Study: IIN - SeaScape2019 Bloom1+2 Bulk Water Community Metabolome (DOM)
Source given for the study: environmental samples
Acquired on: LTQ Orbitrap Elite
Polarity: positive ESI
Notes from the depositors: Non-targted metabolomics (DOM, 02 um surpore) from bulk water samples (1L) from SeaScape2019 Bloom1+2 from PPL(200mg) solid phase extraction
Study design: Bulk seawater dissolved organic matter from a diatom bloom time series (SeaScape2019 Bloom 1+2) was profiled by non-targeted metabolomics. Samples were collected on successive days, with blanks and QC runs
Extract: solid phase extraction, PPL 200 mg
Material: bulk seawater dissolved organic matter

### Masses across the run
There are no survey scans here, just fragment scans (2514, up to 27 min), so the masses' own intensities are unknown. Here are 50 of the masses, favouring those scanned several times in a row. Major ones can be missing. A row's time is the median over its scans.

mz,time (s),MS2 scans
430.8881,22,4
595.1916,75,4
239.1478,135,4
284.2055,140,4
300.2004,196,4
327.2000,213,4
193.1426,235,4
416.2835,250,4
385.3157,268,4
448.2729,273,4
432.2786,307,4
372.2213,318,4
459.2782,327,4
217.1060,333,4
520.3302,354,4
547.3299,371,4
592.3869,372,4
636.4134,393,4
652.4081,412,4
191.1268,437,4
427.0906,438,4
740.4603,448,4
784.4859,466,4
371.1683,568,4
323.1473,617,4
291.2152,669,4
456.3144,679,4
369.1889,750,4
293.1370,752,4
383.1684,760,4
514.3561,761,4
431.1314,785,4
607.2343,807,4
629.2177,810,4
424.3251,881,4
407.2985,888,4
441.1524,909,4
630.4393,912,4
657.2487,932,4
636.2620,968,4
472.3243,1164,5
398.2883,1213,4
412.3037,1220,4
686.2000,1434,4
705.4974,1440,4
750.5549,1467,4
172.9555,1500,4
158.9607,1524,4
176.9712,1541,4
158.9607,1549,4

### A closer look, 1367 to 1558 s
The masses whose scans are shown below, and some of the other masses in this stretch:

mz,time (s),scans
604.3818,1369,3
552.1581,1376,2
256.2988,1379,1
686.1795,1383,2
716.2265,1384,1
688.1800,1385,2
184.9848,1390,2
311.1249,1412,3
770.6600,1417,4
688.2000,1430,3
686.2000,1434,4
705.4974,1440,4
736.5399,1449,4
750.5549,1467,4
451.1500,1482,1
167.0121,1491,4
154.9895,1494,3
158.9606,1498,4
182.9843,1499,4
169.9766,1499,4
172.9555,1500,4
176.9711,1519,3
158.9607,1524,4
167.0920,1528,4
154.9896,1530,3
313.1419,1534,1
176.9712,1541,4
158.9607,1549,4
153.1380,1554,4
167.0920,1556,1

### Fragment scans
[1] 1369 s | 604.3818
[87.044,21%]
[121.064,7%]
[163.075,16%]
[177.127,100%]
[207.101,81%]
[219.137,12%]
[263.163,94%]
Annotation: Likely Cc1cc(CCC(=O)OCCOCCOCCOC(=O)CCc2cc(C)c(O)c(C(C)(C)C)c2)cc(C(C)(C)C)c1O (C34H50O8, [M+NH4]+). Estimated probability 0.85. Class: Benzene and substituted derivatives.
Ranked candidates for C34H50O8 [M+NH4]+:
Cc1cc(CCC(=O)OCCOCCOCCOC(=O)CCc2cc(C)c(O)c(C(C)(C)C)c2)cc(C(C)(C)C)c1O (0.85)
other (0.15)
Annotated peaks:
m/z 87.044 C4H7O2+
m/z 121.064 C8H9O+
m/z 163.075 C10H11O2+
m/z 177.127 C12H17O+ (piece *Cc1cc(C)c(O)c(C(C)(C)C)c1)
m/z 207.101 C12H15O3+
m/z 219.137 C14H19O2+ (piece *C(=O)CCc1cc(C)c(O)c(C(C)(C)C)c1)
m/z 263.163 C16H23O3+ (piece *CCOC(=O)CCc1cc(C)c(O)c(C(C)(C)C)c1)

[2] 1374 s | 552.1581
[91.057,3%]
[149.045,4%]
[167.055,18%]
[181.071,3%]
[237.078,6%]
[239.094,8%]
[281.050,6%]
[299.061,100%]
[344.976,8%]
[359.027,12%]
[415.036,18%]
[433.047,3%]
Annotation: Likely siloxane background ion. Estimated probability 0.95.

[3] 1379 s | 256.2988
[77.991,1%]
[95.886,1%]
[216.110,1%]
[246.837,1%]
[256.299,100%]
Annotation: Ion formula probably C17H38N+.

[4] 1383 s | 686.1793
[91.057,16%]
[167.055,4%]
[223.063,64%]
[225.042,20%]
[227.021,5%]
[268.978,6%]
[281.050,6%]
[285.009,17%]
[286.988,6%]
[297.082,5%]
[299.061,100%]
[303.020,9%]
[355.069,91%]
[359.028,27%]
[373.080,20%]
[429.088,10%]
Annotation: Likely siloxane background ion. Estimated probability 0.95.

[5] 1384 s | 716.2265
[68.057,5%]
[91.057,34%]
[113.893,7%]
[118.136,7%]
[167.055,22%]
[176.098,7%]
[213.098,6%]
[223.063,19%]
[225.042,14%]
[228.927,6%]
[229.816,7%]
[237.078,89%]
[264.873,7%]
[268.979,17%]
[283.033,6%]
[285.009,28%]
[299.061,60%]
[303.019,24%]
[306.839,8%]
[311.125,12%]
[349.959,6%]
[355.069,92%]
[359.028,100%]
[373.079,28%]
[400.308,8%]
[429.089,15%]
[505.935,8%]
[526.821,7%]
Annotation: Likely siloxane background ion. Estimated probability 0.95.

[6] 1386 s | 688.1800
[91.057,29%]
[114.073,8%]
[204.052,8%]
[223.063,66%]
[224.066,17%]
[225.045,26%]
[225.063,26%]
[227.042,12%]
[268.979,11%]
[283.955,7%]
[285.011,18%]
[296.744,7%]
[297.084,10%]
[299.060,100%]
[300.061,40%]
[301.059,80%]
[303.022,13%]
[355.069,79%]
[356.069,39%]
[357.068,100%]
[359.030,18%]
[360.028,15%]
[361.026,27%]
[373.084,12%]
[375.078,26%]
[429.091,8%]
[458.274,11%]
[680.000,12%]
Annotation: Likely siloxane background ion. Estimated probability 0.95.

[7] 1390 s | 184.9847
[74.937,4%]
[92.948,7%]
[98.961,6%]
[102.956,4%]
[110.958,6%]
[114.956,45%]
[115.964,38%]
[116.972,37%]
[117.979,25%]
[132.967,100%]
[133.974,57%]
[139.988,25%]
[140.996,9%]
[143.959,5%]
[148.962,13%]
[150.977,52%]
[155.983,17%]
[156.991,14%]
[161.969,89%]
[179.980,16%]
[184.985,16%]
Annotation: Likely inorganic or metal-containing ion. Estimated probability 0.80.

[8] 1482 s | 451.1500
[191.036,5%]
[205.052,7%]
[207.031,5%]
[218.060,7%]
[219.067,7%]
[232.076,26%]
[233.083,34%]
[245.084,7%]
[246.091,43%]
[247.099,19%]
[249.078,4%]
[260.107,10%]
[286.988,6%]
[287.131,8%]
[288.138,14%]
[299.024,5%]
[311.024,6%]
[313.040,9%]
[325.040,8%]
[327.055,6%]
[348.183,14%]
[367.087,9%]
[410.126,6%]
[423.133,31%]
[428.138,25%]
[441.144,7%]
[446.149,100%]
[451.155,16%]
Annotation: Reads as calcium adduct ion (CaC17H33NO8S+). Estimated probability 0.57.

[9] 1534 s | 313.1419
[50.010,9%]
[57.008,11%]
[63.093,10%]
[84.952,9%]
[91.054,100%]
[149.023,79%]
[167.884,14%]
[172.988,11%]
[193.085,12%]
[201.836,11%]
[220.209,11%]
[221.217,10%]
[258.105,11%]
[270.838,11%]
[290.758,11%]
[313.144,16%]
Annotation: [M+H]+ of C19H20O4; probably Benzyl butyl phthalate, CCCCOC(=O)c1ccccc1C(=O)OCc1ccccc1 or a near isomer. Estimated probability 0.84. Class: Benzene and substituted derivatives.
Annotated peaks:
m/z 91.054 C7H7+
m/z 149.023 C8H5O3+
m/z 193.085 C11H13O3+
m/z 313.144 precursor

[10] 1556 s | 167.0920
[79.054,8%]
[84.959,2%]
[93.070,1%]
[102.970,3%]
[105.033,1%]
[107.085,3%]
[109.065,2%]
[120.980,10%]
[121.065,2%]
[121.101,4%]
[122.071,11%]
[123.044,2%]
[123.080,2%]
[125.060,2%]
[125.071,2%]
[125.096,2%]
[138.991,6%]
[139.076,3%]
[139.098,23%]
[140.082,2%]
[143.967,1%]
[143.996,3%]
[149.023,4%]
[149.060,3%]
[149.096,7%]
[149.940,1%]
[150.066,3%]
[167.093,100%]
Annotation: Ion formula probably C7H11N4O+.

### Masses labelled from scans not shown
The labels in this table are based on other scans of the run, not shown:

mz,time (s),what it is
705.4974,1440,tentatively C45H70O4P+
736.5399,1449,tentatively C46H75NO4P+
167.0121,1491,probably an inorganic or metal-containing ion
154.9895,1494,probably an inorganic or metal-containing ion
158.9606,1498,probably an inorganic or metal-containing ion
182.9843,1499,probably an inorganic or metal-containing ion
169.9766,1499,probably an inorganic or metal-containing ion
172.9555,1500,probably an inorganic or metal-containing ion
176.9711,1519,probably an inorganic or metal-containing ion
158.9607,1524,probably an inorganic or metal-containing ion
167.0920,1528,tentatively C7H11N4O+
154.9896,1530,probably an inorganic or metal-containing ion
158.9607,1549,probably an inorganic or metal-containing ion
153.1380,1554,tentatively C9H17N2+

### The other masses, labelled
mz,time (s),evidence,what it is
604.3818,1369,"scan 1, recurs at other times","likely Cc1cc(CCC(=O)OCCOCCOCCOC(=O)CCc2cc(C)c(O)c(C(C)(C)C)c2)cc(C(C)(C)C)c1O, C34H50O8 [M+NH4]+, usually a lab contaminant (perhaps background, or a peak's tail)"
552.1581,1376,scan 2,probably a siloxane background ion
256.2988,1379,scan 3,tentatively C17H38N+
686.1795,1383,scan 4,probably a siloxane background ion
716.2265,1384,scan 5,probably a siloxane background ion
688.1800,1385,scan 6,probably a siloxane background ion
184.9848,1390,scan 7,probably an inorganic or metal-containing ion
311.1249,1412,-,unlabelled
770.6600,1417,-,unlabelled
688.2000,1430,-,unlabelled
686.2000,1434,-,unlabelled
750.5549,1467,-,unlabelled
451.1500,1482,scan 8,probably a calcium adduct ion
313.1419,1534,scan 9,"likely Benzyl butyl phthalate or an isomer, C19H20O4 [M+H]+, usually a lab contaminant"
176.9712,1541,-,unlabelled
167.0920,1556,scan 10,tentatively C7H11N4O+